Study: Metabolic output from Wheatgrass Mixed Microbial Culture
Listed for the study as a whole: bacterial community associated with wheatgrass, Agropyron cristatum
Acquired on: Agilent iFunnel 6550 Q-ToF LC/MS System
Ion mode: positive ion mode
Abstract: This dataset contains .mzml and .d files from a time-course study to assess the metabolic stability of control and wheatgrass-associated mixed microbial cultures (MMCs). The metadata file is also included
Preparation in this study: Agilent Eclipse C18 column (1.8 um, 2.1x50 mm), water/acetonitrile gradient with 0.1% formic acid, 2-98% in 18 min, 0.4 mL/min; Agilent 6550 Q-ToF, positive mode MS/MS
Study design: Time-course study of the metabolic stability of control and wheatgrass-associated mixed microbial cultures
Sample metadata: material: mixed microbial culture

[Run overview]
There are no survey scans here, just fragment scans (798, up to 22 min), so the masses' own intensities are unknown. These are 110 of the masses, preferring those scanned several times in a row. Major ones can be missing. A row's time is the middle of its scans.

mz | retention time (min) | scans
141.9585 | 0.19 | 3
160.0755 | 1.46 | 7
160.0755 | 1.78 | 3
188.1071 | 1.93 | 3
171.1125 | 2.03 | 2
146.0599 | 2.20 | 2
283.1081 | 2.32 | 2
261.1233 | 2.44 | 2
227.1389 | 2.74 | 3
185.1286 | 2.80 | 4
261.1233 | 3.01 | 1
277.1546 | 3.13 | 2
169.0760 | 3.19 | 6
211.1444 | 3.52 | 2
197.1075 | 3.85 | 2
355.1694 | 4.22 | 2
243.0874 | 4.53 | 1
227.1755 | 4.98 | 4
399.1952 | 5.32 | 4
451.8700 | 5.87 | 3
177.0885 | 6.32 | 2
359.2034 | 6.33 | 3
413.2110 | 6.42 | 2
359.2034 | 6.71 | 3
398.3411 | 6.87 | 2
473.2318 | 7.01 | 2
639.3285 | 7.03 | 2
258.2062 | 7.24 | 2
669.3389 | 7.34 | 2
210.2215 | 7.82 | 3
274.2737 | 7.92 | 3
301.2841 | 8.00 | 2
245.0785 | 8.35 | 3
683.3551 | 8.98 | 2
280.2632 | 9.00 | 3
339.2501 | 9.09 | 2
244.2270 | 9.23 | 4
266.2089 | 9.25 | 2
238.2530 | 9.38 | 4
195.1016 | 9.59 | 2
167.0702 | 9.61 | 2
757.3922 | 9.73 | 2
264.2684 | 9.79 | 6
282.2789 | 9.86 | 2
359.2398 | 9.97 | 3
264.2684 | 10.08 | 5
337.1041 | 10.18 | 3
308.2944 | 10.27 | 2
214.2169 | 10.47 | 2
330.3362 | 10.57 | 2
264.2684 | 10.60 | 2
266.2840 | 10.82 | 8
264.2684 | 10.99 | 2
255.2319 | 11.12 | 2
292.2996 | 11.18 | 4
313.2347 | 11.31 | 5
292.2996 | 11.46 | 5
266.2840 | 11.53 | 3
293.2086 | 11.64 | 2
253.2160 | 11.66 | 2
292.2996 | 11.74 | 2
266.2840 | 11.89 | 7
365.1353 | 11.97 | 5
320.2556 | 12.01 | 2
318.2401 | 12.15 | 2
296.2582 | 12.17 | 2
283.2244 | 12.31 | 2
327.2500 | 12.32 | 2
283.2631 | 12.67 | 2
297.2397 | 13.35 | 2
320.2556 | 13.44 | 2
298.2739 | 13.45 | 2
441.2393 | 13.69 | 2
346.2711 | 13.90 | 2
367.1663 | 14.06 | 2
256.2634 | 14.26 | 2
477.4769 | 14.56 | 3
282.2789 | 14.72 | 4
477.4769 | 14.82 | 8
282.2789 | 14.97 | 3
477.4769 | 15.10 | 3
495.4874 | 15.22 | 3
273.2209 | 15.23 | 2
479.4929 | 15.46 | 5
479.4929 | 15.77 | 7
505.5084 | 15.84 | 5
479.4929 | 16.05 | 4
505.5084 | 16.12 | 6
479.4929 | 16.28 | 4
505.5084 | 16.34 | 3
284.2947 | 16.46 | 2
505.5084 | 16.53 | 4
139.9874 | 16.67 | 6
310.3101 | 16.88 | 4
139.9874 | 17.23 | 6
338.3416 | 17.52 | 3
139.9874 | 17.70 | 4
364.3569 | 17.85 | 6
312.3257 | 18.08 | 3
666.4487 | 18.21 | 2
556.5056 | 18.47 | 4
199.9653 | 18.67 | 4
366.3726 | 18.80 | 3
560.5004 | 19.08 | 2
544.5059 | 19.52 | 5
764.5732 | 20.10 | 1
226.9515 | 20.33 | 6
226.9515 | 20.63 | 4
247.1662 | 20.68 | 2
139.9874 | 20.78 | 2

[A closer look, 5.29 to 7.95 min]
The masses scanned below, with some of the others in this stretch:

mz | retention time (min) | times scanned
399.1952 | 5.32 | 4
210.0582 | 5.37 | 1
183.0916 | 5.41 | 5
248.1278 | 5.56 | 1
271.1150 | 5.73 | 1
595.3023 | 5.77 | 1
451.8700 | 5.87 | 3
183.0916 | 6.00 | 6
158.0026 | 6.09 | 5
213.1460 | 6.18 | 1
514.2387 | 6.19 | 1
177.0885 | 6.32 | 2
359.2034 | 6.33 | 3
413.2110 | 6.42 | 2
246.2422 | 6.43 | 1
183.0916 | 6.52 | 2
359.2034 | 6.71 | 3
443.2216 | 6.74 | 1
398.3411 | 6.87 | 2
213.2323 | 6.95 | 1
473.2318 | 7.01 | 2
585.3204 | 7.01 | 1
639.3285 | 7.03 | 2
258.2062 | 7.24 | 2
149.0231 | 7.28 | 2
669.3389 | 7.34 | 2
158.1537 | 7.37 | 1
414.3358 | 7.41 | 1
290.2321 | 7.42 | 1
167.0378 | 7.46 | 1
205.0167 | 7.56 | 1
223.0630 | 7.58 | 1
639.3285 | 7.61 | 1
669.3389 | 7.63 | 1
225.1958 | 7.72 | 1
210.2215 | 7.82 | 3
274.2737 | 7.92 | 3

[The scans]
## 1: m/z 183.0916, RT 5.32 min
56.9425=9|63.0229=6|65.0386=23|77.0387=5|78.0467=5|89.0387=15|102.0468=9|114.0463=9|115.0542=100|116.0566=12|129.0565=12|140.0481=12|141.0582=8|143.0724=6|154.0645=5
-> Likely formula C12H10N2 ([M+H]+, ion C12H11N2+).
Assigned peaks:
63.0229 C5H3+
65.0386 C5H5+
77.0387 C6H5+
89.0387 C7H5+ loss of C5H6N2
115.0542 C9H7+ loss of C3H4N2
129.0565 C9H7N+•
154.0645 C11H8N+ loss of CH3N

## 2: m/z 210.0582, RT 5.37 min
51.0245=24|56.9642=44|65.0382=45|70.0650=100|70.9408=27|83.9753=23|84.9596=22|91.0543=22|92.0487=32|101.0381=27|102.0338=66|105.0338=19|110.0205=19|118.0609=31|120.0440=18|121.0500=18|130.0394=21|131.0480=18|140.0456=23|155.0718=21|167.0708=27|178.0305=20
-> Likely formula C10H11NO2S ([M+H]+, ion C10H12NO2S+). Some main peaks are unassigned, so the spectrum may be mixed.

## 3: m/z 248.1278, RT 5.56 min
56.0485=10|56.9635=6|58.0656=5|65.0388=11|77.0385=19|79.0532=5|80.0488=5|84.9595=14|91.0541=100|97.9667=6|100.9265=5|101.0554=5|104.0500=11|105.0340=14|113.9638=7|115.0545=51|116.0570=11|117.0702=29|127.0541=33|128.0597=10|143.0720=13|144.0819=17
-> Likely formula C14H17NO3 ([M+H]+, ion C14H18NO3+).
Assigned peaks:
56.0485 C3H6N+
58.0656 C3H8N+
65.0388 C5H5+
77.0385 C6H5+
79.0532 C6H7+
80.0488 C5H6N+
91.0541 C7H7+
104.0500 C7H6N+
105.0340 C7H5O+
115.0545 C9H7+
117.0702 C9H9+
127.0541 C10H7+
143.0720 C10H9N+•

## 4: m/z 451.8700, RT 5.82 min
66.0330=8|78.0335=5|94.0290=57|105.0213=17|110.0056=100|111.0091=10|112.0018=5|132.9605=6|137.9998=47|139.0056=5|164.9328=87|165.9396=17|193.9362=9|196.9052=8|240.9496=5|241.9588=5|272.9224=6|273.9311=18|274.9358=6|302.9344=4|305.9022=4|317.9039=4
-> By mass alone: 94.0290 C5H4NO+, 78.0335 C5H4N+, 66.0330 C4H4N+.

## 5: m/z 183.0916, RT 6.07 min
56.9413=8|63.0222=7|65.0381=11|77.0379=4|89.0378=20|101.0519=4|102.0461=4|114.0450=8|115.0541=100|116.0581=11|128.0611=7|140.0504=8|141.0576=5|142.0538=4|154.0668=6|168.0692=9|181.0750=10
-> [M+H]+ of C12H10N2, probably Harman, Cc1nccc2c1[nH]c1ccccc12. Likely class: Harmala alkaloids.
Assigned peaks:
63.0222 C5H3+
65.0381 C5H5+
77.0379 C6H5+ phenyl
89.0378 C7H5+ loss of C5H6N2
115.0541 C9H7+ loss of C3H4N2
Candidates for C12H10N2 [M+H]+, with the chance of each:
Harman, Cc1nccc2c1[nH]c1ccccc12, p=77%
other, p=23%

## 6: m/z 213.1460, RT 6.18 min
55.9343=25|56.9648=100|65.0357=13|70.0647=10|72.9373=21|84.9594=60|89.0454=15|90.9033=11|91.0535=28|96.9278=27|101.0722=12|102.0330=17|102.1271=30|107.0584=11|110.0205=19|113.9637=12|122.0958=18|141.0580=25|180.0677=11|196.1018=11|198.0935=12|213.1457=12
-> By mass alone: 102.1271 C6H16N+.

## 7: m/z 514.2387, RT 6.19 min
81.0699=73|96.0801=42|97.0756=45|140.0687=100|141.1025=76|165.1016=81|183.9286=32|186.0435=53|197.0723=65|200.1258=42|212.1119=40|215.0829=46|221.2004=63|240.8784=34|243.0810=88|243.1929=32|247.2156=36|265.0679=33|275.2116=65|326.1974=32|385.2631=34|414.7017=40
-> By mass alone: 141.1025 C7H13N2O+, 97.0756 C5H9N2+, 96.0801 C6H10N+, 81.0699 C6H9+.

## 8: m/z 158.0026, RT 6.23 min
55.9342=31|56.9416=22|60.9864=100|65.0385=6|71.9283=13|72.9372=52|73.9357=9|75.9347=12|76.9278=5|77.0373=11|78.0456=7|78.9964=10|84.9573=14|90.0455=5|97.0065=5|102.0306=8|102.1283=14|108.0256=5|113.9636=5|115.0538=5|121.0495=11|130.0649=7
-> Likely inorganic or metal-containing ion.

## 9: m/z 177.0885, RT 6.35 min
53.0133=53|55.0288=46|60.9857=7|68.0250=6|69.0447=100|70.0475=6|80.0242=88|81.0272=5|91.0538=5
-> Tentative composition C7H9N6+. This spectrum alone may not be enough to confirm it.
Assigned peaks:
53.0133 C2HN2+
55.0288 C2H3N2+
69.0447 C3H5N2+
80.0242 C3H2N3+ loss of C4H7N3

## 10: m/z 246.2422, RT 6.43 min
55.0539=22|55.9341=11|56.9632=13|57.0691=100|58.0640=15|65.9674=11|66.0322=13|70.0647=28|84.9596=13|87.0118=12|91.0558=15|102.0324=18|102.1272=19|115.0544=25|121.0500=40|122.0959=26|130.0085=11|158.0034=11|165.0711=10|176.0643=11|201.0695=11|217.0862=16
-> Tentative composition C14H32NO2+.

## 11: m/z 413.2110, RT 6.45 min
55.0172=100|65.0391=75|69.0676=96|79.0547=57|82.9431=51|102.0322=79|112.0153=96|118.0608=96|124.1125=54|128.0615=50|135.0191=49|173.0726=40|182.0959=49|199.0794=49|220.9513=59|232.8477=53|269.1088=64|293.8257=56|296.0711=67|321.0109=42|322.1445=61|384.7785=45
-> [M+Na]+ of C15H30N6O6; best candidate, uncertain: Hexa(methoxymethyl)melamine, COCN(COC)c1nc(N(COC)COC)nc(N(COC)COC)n1. This scan alone may not settle the call.
Assigned peaks:
55.0172 C3H3O+
65.0391 C5H5+
79.0547 C6H7+
102.0322 C5H5NNa+
118.0608 C3H8N3O2+
124.1125 C8H14N+
128.0615 C10H8+•
199.0794 C5H12N4NaO3+
Candidates for C15H30N6O6 [M+Na]+, with the chance of each:
Hexa(methoxymethyl)melamine, COCN(COC)c1nc(N(COC)COC)nc(N(COC)COC)n1, p=67%
other, p=33%

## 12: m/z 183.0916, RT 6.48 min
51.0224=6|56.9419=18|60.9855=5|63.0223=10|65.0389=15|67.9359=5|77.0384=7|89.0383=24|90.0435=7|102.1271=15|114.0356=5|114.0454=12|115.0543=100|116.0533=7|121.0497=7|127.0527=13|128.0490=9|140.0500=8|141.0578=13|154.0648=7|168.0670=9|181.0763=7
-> [M+H]+ of C12H10N2, probably Harman, Cc1nccc2c1[nH]c1ccccc12.
Assigned peaks:
51.0224 C4H3+
63.0223 C5H3+
65.0389 C5H5+
77.0384 C6H5+ phenyl
89.0383 C7H5+ loss of C5H6N2
114.0454 C9H6+•
115.0543 C9H7+ loss of C3H4N2
128.0490 C9H6N+ loss of C3H5N
140.0500 C10H6N+ loss of C2H5N
141.0578 C10H7N+•
154.0648 C11H8N+ loss of CH3N
Candidates for C12H10N2 [M+H]+, with the chance of each:
Harman, Cc1nccc2c1[nH]c1ccccc12, p=73%
other, p=27%

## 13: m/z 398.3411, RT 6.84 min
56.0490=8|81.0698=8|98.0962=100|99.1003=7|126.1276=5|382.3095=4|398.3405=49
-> Level 2: Solanidine | C27H43NO | [M+H]+ | CC1CCC2C(C)C3C(CC4C5CC=C6CC(O)CCC6(C)C5CCC43C)N2C1. Belongs to Lipids and lipid-like molecules > Steroids and steroid derivatives.
Assigned peaks:
56.0490 C3H6N+
81.0698 C6H9+
98.0962 C6H12N+
126.1276 C8H16N+
382.3095 C26H40NO+ loss of CH4
398.3405 C27H44NO+ (precursor)

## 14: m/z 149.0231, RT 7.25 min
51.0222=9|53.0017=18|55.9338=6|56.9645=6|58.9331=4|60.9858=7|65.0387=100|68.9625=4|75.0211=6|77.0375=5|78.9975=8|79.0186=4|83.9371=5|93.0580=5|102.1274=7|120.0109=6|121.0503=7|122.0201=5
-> Composition C8H5O3+; not identified further.
Assigned peaks:
51.0222 C4H3+ loss of C4H2O3
53.0017 C3HO+ loss of C5H4O2
65.0387 C5H5+ loss of C3O3
77.0375 C6H5+ loss of C2O3
79.0186 C5H3O+ loss of C3H2O2

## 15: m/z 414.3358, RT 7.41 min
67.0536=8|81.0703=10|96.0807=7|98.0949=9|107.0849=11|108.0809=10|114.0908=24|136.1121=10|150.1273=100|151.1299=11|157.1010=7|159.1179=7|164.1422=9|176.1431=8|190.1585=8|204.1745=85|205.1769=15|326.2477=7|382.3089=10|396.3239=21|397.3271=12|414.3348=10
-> Likely formula C27H43NO2 ([M+H]+, ion C27H44NO2+). Likely class: Steroids and steroid derivatives.
Assigned peaks:
67.0536 C5H7+
81.0703 C6H9+
96.0807 C6H10N+
107.0849 C8H11+
108.0809 C7H10N+
114.0908 C6H12NO+
136.1121 C9H14N+
150.1273 C10H16N+
157.1010 C12H13+
164.1422 C11H18N+
176.1431 C12H18N+
190.1585 C13H20N+
204.1745 C14H22N+
326.2477 C22H32NO+ loss of C5H12O
382.3089 C26H40NO+ loss of CH4O
396.3239 C27H42NO+ loss of H2O
414.3348 C27H44NO2+ (precursor)
Candidates for C27H43NO2 [M+H]+, with the chance of each:
CC1CCC2C(C)C3C(CC4C5CC=C6CC(O)CCC6(C)C5CCC43C)[N+]2([O-])C1 (in silico), p=10%
Rubijervine, CC1CCC2C(C)C3C(CC4C5CC=C6CC(O)CCC6(C)C5CC(O)C43C)N2C1, p=6%
other, p=84%

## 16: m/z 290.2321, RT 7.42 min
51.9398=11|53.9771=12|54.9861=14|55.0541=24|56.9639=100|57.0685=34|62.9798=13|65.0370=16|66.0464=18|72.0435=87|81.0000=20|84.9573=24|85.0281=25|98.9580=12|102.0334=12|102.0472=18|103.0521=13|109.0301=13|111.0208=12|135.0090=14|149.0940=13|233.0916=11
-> By mass alone: 85.0281 C4H5O2+, 72.0435 C3H6NO+, 55.0541 C4H7+.

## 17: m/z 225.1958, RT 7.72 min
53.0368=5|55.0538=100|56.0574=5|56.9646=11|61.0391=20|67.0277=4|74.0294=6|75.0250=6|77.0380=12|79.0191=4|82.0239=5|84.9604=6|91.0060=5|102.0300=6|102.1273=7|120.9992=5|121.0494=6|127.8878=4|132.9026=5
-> Likely formula C13H24N2O ([M+H]+, ion C13H25N2O+).
Assigned peaks:
55.0538 C4H7+
77.0380 C6H5+
102.1273 C6H16N+
Candidates for C13H24N2O [M+H]+, with the chance of each:
Dicyclohexylurea, O=C(NC1CCCCC1)NC1CCCCC1, p=35%
other, p=65%

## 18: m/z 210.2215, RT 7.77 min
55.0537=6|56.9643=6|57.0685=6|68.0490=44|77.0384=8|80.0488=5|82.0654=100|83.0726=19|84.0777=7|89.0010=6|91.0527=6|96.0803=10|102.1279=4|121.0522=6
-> Likely formula C14H27N ([M+H]+, ion C14H28N+).
Assigned peaks:
55.0537 C4H7+
68.0490 C4H6N+
82.0654 C5H8N+
96.0803 C6H10N+
102.1279 C6H16N+
Candidates for C14H27N [M+H]+, with the chance of each:
5-decyl-2,3-dihydro-1H-pyrrole, CCCCCCCCCCC1=CCCN1, p=19%
CCCCCCCCCC1CCN=C1C (in silico), p=15%
other, p=66%

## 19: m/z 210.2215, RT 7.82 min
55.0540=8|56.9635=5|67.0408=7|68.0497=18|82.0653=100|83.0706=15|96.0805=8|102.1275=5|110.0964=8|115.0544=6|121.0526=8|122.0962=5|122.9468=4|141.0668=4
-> Likely formula C14H27N ([M+H]+, ion C14H28N+).
Assigned peaks:
55.0540 C4H7+
68.0497 C4H6N+
82.0653 C5H8N+
96.0805 C6H10N+
102.1275 C6H16N+
110.0964 C7H12N+
Candidates for C14H27N [M+H]+, with the chance of each:
5-decyl-2,3-dihydro-1H-pyrrole, CCCCCCCCCCC1=CCCN1, p=19%
CCCCCCCCCC1CCN=C1C (in silico), p=15%
other, p=66%

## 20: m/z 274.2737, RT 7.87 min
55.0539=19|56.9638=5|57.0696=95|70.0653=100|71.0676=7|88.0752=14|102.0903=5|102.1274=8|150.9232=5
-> Composition C16H36NO2+; not identified further.
Assigned peaks:
55.0539 C4H7+
57.0696 C4H9+

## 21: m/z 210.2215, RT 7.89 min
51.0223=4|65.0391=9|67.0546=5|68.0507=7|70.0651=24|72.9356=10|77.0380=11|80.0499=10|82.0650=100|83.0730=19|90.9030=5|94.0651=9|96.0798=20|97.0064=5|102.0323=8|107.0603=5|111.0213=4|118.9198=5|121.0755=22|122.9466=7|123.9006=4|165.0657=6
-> Composition C14H28N+; not identified further.
Assigned peaks:
51.0223 C4H3+
65.0391 C5H5+
67.0546 C5H7+
70.0651 C4H8N+
82.0650 C5H8N+
96.0798 C6H10N+

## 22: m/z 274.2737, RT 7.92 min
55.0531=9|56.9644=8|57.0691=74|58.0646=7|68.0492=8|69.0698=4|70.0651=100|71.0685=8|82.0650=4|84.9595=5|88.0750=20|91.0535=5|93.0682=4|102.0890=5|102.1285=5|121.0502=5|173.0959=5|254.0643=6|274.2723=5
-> Composition C16H36NO2+; not identified further.
Assigned peaks:
57.0691 C4H9+
69.0698 C5H9+
274.2723 C16H36NO2+ (precursor)

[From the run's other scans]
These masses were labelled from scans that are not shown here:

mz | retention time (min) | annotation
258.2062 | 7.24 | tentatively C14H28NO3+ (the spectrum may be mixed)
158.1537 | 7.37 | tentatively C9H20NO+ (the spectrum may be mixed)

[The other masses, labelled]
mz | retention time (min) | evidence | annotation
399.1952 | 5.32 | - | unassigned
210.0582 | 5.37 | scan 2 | probably C10H11NO2S [M+H]+ (the spectrum may be mixed)
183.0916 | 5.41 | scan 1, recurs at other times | probably C12H10N2 [M+H]+ (perhaps background, or a peak's tail)
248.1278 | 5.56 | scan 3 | probably C14H17NO3 [M+H]+
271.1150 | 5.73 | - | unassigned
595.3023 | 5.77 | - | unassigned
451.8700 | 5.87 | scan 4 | unassigned
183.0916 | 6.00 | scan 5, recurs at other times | likely Harman, C12H10N2 [M+H]+ (perhaps background, or a peak's tail)
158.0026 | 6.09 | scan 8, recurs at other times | probably an inorganic or metal-containing ion (perhaps background, or a peak's tail)
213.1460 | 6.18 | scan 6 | unassigned
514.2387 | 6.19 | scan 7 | unassigned
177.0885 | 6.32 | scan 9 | tentatively C7H9N6+
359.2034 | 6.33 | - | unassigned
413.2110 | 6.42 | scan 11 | tentatively Hexa(methoxymethyl)melamine, C15H30N6O6 [M+Na]+, usually a lab contaminant
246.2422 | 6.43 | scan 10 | tentatively C14H32NO2+
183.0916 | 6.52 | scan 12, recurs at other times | likely Harman, C12H10N2 [M+H]+ (perhaps background, or a peak's tail)
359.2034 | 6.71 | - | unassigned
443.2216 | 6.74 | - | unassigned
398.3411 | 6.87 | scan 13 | putatively Solanidine, C27H43NO [M+H]+
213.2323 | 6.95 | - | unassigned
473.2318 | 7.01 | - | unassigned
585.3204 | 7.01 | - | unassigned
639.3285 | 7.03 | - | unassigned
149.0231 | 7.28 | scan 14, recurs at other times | C8H5O3+ (perhaps background, or a peak's tail)
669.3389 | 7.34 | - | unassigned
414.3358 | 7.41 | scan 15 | probably C27H43NO2 [M+H]+
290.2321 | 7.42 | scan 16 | unassigned
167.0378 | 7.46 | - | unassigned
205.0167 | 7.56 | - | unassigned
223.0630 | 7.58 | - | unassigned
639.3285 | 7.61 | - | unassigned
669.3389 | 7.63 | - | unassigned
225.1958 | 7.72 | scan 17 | probably C13H24N2O [M+H]+
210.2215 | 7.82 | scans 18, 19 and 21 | probably C14H27N [M+H]+
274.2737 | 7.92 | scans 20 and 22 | C16H36NO2+